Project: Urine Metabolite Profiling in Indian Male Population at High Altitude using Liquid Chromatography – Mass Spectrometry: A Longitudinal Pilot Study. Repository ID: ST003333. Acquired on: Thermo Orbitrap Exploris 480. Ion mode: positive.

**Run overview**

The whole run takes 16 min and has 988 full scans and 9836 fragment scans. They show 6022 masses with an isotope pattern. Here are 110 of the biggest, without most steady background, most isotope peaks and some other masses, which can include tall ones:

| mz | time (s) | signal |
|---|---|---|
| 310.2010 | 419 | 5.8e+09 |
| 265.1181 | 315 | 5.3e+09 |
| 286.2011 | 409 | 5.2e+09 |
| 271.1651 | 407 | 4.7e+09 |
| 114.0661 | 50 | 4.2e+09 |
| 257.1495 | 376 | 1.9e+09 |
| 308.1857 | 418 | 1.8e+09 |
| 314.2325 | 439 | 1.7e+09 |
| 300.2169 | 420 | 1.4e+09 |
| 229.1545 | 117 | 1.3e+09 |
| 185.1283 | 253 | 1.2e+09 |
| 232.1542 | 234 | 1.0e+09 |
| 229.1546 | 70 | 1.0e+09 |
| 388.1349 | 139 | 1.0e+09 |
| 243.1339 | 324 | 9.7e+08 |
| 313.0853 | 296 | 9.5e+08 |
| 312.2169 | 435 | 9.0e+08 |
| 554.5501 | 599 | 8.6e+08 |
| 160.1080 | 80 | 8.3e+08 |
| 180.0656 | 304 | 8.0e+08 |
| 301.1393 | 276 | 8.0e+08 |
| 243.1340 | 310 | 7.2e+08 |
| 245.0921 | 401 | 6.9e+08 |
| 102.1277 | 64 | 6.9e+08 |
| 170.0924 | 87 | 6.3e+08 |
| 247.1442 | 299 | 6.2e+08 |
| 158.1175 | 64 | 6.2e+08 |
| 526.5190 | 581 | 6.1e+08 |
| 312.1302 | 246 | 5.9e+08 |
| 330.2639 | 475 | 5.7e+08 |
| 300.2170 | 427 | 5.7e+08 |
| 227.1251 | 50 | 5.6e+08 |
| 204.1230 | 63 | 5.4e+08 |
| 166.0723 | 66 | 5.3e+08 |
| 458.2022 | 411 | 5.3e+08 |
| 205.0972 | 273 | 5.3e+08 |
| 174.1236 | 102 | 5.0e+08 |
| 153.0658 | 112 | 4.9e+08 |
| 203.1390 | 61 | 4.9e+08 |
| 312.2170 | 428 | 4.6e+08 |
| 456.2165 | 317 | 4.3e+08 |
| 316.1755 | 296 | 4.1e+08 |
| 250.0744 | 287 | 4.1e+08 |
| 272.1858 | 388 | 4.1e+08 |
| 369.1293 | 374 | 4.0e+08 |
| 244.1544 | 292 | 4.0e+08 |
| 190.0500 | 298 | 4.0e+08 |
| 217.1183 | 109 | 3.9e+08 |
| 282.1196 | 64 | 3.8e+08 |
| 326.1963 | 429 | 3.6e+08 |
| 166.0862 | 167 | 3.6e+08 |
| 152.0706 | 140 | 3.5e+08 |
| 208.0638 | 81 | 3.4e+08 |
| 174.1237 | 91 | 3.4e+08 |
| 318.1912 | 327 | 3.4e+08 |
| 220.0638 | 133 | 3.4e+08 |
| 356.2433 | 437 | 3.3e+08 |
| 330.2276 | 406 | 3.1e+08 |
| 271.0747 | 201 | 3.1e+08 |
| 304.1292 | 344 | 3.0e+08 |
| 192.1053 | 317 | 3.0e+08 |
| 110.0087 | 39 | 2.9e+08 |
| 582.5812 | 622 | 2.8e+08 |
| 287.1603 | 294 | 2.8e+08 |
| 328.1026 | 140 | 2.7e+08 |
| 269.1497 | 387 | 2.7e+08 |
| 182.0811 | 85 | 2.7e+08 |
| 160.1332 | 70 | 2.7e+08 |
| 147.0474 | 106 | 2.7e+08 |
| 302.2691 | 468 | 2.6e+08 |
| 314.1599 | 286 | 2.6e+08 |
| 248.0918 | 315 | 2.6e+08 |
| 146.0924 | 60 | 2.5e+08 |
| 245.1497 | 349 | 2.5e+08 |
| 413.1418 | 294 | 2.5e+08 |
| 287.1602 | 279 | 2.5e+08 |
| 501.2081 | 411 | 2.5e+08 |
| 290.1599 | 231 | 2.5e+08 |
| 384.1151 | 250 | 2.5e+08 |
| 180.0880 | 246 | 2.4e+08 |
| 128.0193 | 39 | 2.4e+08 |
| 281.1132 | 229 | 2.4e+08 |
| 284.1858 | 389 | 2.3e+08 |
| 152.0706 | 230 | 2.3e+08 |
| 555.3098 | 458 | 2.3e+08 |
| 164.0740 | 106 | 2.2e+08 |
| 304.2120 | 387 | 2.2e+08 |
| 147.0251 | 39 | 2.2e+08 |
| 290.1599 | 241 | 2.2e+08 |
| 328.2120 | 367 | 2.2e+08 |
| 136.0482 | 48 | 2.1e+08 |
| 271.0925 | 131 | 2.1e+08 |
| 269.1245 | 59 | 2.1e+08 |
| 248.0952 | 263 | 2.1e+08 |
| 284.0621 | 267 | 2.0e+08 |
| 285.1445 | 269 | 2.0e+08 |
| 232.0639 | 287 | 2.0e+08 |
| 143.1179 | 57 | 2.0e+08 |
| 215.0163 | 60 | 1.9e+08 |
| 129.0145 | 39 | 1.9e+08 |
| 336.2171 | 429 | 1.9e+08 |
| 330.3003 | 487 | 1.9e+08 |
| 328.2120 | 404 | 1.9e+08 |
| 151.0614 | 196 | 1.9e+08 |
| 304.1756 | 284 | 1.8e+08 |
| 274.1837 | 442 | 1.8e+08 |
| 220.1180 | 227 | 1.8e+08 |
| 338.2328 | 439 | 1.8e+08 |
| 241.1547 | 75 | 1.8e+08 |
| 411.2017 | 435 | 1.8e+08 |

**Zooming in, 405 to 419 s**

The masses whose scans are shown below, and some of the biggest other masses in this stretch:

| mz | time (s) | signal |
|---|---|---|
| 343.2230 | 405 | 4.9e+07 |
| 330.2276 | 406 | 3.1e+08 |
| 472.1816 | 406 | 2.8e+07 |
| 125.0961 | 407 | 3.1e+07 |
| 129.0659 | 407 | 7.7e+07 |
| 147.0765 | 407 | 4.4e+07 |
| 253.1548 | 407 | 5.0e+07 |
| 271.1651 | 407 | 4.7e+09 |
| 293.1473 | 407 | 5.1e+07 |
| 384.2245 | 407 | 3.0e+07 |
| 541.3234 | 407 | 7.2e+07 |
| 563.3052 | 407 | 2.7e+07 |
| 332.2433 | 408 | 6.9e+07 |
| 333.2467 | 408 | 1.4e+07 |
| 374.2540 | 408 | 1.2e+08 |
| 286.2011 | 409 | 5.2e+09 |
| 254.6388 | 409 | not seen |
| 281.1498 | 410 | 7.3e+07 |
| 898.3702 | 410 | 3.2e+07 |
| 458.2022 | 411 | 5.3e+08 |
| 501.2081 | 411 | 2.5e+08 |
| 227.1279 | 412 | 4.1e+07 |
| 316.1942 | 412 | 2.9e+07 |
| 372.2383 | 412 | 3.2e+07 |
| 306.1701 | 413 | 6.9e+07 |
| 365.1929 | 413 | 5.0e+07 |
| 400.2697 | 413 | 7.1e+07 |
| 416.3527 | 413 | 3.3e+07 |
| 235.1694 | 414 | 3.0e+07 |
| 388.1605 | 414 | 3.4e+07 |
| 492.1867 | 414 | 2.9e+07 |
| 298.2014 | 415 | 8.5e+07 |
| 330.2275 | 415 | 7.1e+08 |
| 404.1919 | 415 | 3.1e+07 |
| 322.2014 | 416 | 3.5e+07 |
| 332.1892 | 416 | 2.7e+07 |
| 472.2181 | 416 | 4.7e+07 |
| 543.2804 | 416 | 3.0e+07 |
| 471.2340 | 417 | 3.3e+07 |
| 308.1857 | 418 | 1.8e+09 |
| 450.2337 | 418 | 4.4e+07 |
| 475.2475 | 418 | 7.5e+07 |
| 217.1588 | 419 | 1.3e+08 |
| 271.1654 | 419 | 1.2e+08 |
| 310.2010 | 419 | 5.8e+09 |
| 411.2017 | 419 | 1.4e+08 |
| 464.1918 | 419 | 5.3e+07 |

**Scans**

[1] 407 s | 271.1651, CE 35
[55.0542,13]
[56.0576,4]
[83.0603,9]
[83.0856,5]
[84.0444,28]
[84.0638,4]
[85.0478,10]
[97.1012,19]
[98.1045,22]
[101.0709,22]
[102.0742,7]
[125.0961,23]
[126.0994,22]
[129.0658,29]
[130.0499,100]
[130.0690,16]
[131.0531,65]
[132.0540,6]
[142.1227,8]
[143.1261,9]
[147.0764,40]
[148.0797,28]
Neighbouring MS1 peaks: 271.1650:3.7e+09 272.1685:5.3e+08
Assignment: Tentatively the lipid FA 8:1 amide of glutamine (C13H22N2O4, [M+H]+).
Annotated peaks:
- 55.0542 = C4H7+
- 83.0603 = C4H7N2+
- 83.0856 = C6H11+
- 84.0444 = C4H6NO+
- 97.1012 = C7H13+
- 101.0709 = C4H9N2O+
- 125.0961 = C8H13O+
- 129.0658 = C5H9N2O2+
- 130.0499 = C5H8NO3+
- 142.1227 = C8H16NO+
- 147.0764 = C5H11N2O3+

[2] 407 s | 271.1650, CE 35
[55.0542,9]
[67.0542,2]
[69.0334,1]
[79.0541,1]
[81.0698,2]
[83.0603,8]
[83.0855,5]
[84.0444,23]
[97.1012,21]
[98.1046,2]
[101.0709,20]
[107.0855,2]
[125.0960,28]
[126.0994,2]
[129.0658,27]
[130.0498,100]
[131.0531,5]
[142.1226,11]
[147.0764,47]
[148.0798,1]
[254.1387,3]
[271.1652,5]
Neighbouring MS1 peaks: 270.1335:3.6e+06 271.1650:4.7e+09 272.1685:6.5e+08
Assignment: Ion C13H23N2O4+, likely [M+H]+ of C13H22N2O4; structure open.
Annotated peaks:
- 55.0542 = C4H7+
- 83.0603 = C4H7N2+
- 83.0855 = C6H11+
- 84.0444 = C4H6NO+
- 97.1012 = C7H13+
- 101.0709 = C4H9N2O+
- 125.0960 = C8H13O+
- 129.0658 = C5H9N2O2+
- 130.0498 = C5H8NO3+
- 142.1226 = C8H16NO+
- 147.0764 = C5H11N2O3+
- 271.1652 = precursor

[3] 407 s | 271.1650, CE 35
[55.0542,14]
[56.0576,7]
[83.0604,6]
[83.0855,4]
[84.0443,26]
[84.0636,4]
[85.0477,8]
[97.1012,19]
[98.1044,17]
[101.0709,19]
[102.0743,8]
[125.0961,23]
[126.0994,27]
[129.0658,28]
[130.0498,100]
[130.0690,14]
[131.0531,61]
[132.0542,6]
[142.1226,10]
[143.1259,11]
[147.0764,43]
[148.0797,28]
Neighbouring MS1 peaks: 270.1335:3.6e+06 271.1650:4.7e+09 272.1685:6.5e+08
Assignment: Tentatively the lipid FA 8:1 amide of glutamine (C13H22N2O4, [M+H]+).
Annotated peaks:
- 55.0542 = C4H7+
- 83.0604 = C4H7N2+
- 83.0855 = C6H11+
- 84.0443 = C4H6NO+
- 97.1012 = C7H13+
- 101.0709 = C4H9N2O+
- 125.0961 = C8H13O+
- 129.0658 = C5H9N2O2+
- 130.0498 = C5H8NO3+
- 142.1226 = C8H16NO+
- 147.0764 = C5H11N2O3+

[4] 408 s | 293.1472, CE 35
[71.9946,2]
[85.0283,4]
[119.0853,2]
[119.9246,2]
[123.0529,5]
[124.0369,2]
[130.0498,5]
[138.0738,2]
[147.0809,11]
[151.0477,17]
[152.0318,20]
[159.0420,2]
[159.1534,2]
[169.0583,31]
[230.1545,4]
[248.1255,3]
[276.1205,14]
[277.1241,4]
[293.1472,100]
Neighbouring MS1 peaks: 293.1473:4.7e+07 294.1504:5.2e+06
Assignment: Elutes with scan 1, and together they fit one molecule, C13H22N2O4, as [M+H]+ there and [M+Na]+ here. Tentatively the lipid FA 8:1 amide of glutamine (C13H22N2O4, [M+Na]+).
Annotated peaks:
- 85.0283 = C4H5O2+
- 119.0853 = C9H11+
- 123.0529 = C4H8N2NaO+
- 124.0369 = C4H7NNaO2+
- 130.0498 = C5H8NO3+
- 147.0809 = C10H11O+
- 151.0477 = C5H8N2NaO2+
- 152.0318 = C5H7NNaO3+
- 159.0420 = C8H8NaO2+
- 169.0583 = C5H10N2NaO3+
- 248.1255 = C12H19NNaO3+ (loss of CH3NO)
- 276.1205 = C13H19NNaO4+ (loss of NH3)
- 293.1472 = precursor

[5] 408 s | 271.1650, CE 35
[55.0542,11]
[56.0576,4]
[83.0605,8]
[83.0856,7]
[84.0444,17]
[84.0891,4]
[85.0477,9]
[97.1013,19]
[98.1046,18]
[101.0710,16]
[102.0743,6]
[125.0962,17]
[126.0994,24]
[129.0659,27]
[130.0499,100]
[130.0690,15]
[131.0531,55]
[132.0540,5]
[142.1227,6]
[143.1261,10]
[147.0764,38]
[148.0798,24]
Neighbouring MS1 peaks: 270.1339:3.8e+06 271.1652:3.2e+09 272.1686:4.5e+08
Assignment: Tentatively the lipid FA 8:1 amide of glutamine (C13H22N2O4, [M+H]+).
Annotated peaks:
- 55.0542 = C4H7+
- 83.0605 = C4H7N2+
- 83.0856 = C6H11+
- 84.0444 = C4H6NO+
- 97.1013 = C7H13+
- 101.0710 = C4H9N2O+
- 125.0962 = C8H13O+
- 129.0659 = C5H9N2O2+
- 130.0499 = C5H8NO3+
- 142.1227 = C8H16NO+
- 147.0764 = C5H11N2O3+

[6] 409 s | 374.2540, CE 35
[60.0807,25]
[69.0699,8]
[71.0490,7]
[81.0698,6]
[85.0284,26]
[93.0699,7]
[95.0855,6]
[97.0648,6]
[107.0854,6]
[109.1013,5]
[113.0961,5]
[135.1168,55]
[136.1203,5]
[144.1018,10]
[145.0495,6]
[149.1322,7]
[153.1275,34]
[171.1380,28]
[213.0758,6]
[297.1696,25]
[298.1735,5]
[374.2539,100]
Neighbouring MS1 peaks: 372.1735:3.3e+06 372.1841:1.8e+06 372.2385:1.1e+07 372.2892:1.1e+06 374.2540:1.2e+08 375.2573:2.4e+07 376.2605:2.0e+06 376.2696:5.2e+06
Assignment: Lipid: CAR 12:1;O2 (C19H35NO6, [M+H]+). The places of the oxygens and of any double bond are not determined.
Annotated peaks:
- 60.0807 = C3H10N+
- 69.0699 = C5H9+
- 71.0490 = C4H7O+
- 81.0698 = C6H9+
- 85.0284 = C4H5O2+
- 93.0699 = C7H9+
- 95.0855 = C7H11+
- 97.0648 = C6H9O+
- 107.0854 = C8H11+
- 109.1013 = C8H13+
- 113.0961 = C7H13O+
- 135.1168 = C10H15+
- 144.1018 = C7H14NO2+
- 145.0495 = C6H9O4+
- 149.1322 = C11H17+
- 153.1275 = C10H17O+
- 171.1380 = C10H19O2+
- 297.1696 = C16H25O5+
- 374.2539 = precursor

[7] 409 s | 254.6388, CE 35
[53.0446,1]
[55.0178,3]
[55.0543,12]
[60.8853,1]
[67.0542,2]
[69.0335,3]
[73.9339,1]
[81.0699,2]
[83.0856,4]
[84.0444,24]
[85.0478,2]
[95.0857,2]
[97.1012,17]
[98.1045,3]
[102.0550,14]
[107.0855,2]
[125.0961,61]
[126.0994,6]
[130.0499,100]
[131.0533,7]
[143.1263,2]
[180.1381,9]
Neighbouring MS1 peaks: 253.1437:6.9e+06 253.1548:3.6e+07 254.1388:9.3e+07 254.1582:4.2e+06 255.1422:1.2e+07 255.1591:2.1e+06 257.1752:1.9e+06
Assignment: Formula: undetermined. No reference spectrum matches.

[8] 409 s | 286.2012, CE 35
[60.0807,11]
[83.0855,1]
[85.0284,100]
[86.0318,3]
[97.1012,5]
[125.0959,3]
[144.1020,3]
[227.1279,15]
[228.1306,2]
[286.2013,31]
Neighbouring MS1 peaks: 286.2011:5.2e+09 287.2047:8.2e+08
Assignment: Ion formula C15H28NO4+; adduct and structure open.
Annotated peaks:
- 60.0807 = C3H10N+
- 85.0284 = C4H5O2+
- 97.1012 = C7H13+
- 227.1279 = C12H19O4+ (loss of C3H9N)
- 286.2013 = precursor

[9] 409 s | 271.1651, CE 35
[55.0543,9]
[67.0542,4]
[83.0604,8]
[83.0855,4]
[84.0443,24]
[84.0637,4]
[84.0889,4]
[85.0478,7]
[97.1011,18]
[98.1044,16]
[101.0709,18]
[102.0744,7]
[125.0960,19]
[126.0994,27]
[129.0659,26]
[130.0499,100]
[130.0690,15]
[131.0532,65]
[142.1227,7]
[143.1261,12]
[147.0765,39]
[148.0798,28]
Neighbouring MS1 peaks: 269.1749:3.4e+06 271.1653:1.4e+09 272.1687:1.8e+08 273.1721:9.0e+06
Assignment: Tentatively the lipid FA 8:1 amide of glutamine (C13H22N2O4, [M+H]+).
Annotated peaks:
- 55.0543 = C4H7+
- 83.0604 = C4H7N2+
- 84.0443 = C4H6NO+
- 97.1011 = C7H13+
- 101.0709 = C4H9N2O+
- 125.0960 = C8H13O+
- 129.0659 = C5H9N2O2+
- 130.0499 = C5H8NO3+
- 142.1227 = C8H16NO+
- 147.0765 = C5H11N2O3+

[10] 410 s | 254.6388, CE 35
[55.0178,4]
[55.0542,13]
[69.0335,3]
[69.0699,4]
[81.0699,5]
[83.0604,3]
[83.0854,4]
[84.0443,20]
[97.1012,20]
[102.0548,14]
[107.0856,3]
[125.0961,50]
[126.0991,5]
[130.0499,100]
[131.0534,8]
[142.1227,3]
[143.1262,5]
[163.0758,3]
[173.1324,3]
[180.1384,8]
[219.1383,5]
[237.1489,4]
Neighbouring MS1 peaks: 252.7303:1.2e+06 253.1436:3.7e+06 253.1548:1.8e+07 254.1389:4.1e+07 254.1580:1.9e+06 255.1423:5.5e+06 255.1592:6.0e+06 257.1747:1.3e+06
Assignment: Formula: undetermined. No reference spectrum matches.

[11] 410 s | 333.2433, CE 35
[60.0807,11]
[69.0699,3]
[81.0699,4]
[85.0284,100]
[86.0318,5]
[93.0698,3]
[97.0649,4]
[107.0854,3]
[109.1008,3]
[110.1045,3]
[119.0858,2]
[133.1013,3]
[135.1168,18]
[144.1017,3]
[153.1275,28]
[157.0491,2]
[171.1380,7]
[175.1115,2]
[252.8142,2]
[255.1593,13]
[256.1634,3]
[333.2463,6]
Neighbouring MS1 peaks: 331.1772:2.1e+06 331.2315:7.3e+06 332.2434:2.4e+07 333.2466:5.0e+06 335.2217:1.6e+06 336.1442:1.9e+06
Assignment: Fragments with one fitting formula: 171.1380 C10H19O2+, 153.1275 C10H17O+, 135.1168 C10H15+, 85.0284 C4H5O2+, 60.0807 C3H10N+. Formula: undetermined. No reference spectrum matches.

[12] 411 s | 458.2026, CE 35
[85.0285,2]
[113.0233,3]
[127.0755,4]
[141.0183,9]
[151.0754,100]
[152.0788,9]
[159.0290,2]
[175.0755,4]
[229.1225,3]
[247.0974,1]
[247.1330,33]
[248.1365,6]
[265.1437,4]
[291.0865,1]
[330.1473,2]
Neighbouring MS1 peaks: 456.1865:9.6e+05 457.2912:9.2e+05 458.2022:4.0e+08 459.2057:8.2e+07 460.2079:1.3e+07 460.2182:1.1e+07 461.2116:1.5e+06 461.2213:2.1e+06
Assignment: Ion C21H32NO10+, likely [M+NH4]+ of C21H28O10; structure open.
Chance of each structure for C21H28O10 [M+NH4]+:
- gamma-CEHC glucuronide, Cc1c(OC2OC(C(=O)O)C(O)C(O)C2O)cc2c(c1C)OC(C)(CCC(=O)O)CC2, p=0.45
- something else, p=0.55
Annotated peaks:
- 141.0183 = C6H5O4+
- 151.0754 = C9H11O2+
- 247.1330 = C15H19O3+
- 265.1437 = C15H21O4+

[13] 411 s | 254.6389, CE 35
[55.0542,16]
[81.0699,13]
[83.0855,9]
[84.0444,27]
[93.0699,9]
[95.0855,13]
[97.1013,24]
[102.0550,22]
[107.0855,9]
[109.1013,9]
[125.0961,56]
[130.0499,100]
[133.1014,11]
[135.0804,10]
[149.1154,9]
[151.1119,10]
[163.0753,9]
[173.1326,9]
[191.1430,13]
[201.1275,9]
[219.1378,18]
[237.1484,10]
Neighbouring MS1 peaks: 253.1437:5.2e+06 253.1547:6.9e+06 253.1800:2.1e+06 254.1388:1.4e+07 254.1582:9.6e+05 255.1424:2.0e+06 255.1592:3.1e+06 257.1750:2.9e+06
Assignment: Formula: undetermined. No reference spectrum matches.

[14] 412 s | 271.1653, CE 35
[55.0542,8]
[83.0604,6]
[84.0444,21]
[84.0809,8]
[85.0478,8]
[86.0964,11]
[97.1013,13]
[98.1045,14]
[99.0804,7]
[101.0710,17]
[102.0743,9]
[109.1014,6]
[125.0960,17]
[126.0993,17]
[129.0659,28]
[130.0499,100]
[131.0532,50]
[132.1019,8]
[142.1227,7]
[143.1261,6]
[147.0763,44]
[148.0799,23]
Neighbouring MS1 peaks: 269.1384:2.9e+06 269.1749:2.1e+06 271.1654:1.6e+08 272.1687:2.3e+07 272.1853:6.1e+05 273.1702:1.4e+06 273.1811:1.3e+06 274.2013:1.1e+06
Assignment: Tentatively the lipid FA 8:1 amide of glutamine (C13H22N2O4, [M+H]+).
Annotated peaks:
- 55.0542 = C4H7+
- 83.0604 = C4H7N2+
- 84.0444 = C4H6NO+
- 84.0809 = C5H10N+
- 86.0964 = C5H12N+
- 97.1013 = C7H13+
- 99.0804 = C6H11O+
- 101.0710 = C4H9N2O+
- 109.1014 = C8H13+
- 125.0960 = C8H13O+
- 129.0659 = C5H9N2O2+
- 130.0499 = C5H8NO3+
- 132.1019 = C6H14NO2+
- 142.1227 = C8H16NO+
- 147.0763 = C5H11N2O3+

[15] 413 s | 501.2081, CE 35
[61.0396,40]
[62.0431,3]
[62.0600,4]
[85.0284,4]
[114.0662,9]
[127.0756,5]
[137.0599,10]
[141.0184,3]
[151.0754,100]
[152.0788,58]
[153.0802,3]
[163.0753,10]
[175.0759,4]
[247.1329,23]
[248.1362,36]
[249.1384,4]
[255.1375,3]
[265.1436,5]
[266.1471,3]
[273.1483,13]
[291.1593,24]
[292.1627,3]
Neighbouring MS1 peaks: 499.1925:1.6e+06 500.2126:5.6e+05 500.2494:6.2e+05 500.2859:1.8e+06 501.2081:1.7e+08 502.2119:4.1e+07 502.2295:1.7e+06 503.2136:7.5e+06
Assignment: Candidate ion formulas, none certain: C22H33N2O11+ 0.78. Assuming C22H33N2O11+: peaks explained: 291.1593 C17H23O4+, 273.1483 C17H21O3+, 265.1436 C15H21O4+, 247.1329 C15H19O3+, 163.0753 C10H11O2+, 151.0754 C9H11O2+, 137.0599 C8H9O2+, 127.0756 C7H11O2+. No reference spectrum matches.

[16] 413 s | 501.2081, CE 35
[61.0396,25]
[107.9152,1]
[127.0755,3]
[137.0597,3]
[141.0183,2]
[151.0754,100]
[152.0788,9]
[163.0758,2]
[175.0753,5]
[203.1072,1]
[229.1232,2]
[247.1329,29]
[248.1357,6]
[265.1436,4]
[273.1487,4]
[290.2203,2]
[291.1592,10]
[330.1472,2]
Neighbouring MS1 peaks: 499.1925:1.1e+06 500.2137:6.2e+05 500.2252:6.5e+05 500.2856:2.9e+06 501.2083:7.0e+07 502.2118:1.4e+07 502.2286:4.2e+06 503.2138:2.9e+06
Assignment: Candidate ion formulas, none certain: C22H33N2O11+ 0.81. Assuming C22H33N2O11+: fragment formulas: 291.1592 C17H23O4+, 273.1487 C17H21O3+, 265.1436 C15H21O4+, 247.1329 C15H19O3+, 175.0753 C11H11O2+, 151.0754 C9H11O2+. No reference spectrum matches.

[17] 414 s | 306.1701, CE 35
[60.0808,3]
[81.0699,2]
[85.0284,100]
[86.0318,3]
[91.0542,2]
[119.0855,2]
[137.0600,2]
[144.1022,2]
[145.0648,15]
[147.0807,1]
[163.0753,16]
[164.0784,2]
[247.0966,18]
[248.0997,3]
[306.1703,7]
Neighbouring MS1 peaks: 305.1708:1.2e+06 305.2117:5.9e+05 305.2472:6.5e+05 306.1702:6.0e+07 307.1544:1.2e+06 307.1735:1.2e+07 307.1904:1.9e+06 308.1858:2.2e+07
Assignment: Ion formula C17H24NO4+; adduct and structure open.
Annotated peaks:
- 85.0284 = C4H5O2+
- 145.0648 = C10H9O+
- 163.0753 = C10H11O2+
- 247.0966 = C14H15O4+ (loss of C3H9N)
- 306.1703 = precursor

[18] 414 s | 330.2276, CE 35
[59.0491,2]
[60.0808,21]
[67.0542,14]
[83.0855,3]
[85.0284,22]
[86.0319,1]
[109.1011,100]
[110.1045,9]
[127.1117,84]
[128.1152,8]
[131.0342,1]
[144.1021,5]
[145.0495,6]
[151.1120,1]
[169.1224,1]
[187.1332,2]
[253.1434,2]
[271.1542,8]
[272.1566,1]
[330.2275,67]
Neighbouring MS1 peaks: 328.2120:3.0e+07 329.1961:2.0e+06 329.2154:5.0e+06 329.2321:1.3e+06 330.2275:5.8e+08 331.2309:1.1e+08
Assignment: Ion C17H32NO5+, likely [M+H]+ of C17H31NO5; structure open.
Annotated peaks:
- 60.0808 = C3H10N+
- 67.0542 = C5H7+
- 85.0284 = C4H5O2+
- 109.1011 = C8H13+
- 127.1117 = C8H15O+
- 144.1021 = C7H14NO2+
- 145.0495 = C6H9O4+
- 271.1542 = C14H23O5+ (loss of C3H9N)
- 330.2275 = precursor

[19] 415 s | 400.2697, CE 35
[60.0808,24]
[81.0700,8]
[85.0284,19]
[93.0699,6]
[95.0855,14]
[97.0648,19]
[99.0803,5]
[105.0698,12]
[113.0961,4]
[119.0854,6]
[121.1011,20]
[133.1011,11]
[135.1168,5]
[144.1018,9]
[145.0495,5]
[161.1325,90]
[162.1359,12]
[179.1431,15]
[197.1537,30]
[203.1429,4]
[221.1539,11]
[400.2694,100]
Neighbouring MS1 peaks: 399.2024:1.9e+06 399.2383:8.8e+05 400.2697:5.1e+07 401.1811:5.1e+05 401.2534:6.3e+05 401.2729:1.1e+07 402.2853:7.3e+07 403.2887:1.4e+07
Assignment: Ion formula C21H38NO6+; adduct and structure open.
Annotated peaks:
- 60.0808 = C3H10N+
- 81.0700 = C6H9+
- 85.0284 = C4H5O2+
- 93.0699 = C7H9+
- 95.0855 = C7H11+
- 97.0648 = C6H9O+
- 99.0803 = C6H11O+
- 105.0698 = C8H9+
- 113.0961 = C7H13O+
- 119.0854 = C9H11+
- 121.1011 = C9H13+
- 133.1011 = C10H13+
- 135.1168 = C10H15+
- 144.1018 = C7H14NO2+
- 145.0495 = C6H9O4+
- 161.1325 = C12H17+
- 179.1431 = C12H19O+
- 197.1537 = C12H21O2+
- 203.1429 = C14H19O+
- 221.1539 = C14H21O2+
- 400.2694 = precursor

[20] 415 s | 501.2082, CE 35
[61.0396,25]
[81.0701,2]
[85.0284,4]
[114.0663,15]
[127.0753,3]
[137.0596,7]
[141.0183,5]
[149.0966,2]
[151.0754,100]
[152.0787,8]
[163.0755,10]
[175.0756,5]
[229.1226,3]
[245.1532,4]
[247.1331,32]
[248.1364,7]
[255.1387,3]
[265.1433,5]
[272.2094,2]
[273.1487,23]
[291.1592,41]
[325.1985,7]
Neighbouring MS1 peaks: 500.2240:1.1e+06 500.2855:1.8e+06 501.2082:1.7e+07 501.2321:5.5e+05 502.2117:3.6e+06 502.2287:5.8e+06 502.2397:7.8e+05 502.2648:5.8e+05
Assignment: Candidate ion formulas, none certain: C22H33N2O11+ 0.69. Assuming C22H33N2O11+: assigned ions: 291.1592 C17H23O4+, 273.1487 C17H21O3+, 265.1433 C15H21O4+, 247.1331 C15H19O3+, 175.0756 C11H11O2+, 163.0755 C10H11O2+, 151.0754 C9H11O2+, 141.0183 C6H5O4+, 137.0596 C8H9O2+. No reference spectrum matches.

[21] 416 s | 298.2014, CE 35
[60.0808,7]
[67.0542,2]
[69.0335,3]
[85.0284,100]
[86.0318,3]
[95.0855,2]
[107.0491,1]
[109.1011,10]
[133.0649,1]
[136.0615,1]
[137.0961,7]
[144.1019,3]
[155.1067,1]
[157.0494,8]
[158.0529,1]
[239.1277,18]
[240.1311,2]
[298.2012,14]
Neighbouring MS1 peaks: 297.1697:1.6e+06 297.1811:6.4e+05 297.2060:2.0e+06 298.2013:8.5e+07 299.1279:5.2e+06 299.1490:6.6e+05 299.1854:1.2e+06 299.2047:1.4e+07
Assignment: CAR 9:2, C16H27NO4, [M+H]+; acylcarnitine by its class-specific fragments. Double-bond position and branching are not determined.
Annotated peaks:
- 60.0808 = C3H10N+
- 85.0284 = C4H5O2+
- 109.1011 = C8H13+
- 137.0961 = C9H13O+
- 157.0494 = C7H9O4+
- 239.1277 = C13H19O4+ (loss of C3H9N)
- 298.2012 = precursor

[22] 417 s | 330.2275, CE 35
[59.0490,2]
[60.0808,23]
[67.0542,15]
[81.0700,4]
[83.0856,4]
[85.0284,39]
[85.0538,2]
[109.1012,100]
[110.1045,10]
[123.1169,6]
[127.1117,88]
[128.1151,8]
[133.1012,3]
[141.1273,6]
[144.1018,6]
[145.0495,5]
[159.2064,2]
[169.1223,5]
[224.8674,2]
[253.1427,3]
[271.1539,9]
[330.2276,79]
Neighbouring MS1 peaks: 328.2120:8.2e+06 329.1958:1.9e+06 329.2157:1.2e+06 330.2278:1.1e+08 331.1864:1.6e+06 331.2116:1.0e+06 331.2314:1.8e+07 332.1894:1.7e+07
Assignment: Ion C17H32NO5+, likely [M+H]+ of C17H31NO5; structure open.
Annotated peaks:
- 60.0808 = C3H10N+
- 67.0542 = C5H7+
- 81.0700 = C6H9+
- 83.0856 = C6H11+
- 85.0284 = C4H5O2+
- 109.1012 = C8H13+
- 123.1169 = C9H15+
- 127.1117 = C8H15O+
- 141.1273 = C9H17O+
- 144.1018 = C7H14NO2+
- 145.0495 = C6H9O4+
- 169.1223 = C10H17O2+
- 271.1539 = C14H23O5+ (loss of C3H9N)
- 330.2276 = precursor

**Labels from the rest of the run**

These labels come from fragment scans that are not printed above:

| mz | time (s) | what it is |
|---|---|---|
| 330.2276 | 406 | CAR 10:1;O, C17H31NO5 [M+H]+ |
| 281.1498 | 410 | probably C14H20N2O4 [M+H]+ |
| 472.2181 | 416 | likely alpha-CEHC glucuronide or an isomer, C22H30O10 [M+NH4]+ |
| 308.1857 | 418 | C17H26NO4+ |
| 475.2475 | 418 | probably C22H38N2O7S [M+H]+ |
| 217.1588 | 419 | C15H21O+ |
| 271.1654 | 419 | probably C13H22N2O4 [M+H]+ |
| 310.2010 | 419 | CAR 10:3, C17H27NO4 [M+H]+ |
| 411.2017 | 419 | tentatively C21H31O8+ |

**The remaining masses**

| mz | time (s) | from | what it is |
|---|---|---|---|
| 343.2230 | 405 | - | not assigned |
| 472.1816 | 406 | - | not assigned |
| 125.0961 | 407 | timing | probably an in-source fragment of the molecule that gives 271.1651 (tentatively FA 8:1 amide of glutamine) |
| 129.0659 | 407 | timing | probably an in-source fragment of the molecule that gives 271.1651 (tentatively FA 8:1 amide of glutamine) |
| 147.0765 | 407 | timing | probably an in-source fragment of the molecule that gives 271.1651 (tentatively FA 8:1 amide of glutamine) |
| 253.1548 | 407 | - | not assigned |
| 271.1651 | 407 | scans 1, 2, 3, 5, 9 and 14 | tentatively FA 8:1 amide of glutamine, C13H22N2O4 [M+H]+ |
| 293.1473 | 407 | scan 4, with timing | probably [M+Na]+ of the molecule that gives 271.1651 (tentatively FA 8:1 amide of glutamine) |
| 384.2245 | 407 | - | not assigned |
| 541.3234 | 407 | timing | probably [2M+H]+ of the molecule that gives 271.1651 (tentatively FA 8:1 amide of glutamine) |
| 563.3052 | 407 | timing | probably [2M+Na]+ of the molecule that gives 271.1651 (tentatively FA 8:1 amide of glutamine) |
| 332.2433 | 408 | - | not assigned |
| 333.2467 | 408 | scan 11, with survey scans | probably an isotope peak of 332.2433 |
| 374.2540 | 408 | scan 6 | CAR 12:1;O2, C19H35NO6 [M+H]+ |
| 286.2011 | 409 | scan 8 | C15H28NO4+ |
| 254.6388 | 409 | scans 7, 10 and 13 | not assigned |
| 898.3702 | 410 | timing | probably [2M+NH4]+ of the molecule that gives 458.2022 (C21H28O10) |
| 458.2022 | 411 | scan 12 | probably C21H28O10 [M+NH4]+ |
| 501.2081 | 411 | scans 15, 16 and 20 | not assigned |
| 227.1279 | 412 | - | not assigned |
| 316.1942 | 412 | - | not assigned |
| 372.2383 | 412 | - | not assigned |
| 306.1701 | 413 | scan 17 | C17H24NO4+ |
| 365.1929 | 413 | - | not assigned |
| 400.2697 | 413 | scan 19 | C21H38NO6+ |
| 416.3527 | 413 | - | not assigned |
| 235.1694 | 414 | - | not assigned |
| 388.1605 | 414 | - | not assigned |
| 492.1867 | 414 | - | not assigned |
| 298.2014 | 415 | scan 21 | CAR 9:2, C16H27NO4 [M+H]+ |
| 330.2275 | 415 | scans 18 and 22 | probably C17H31NO5 [M+H]+ |
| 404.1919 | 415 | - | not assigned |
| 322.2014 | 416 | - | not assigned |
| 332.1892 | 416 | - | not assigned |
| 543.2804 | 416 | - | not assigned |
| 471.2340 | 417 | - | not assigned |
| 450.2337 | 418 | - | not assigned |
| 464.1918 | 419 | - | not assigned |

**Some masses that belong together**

- At 407 s, 7 masses probably come from one molecule, tentatively FA 8:1 amide of glutamine (C13H22N2O4): 271.1651 [M+H]+, 293.1473 [M+Na]+, 541.3234 [2M+H]+, 563.3052 [2M+Na]+, 125.0961 fragment, 129.0659 fragment and 147.0765 fragment.
- At 411 s, 2 masses probably come from one molecule, C21H28O10: 458.2022 [M+NH4]+ and 898.3702 [2M+NH4]+.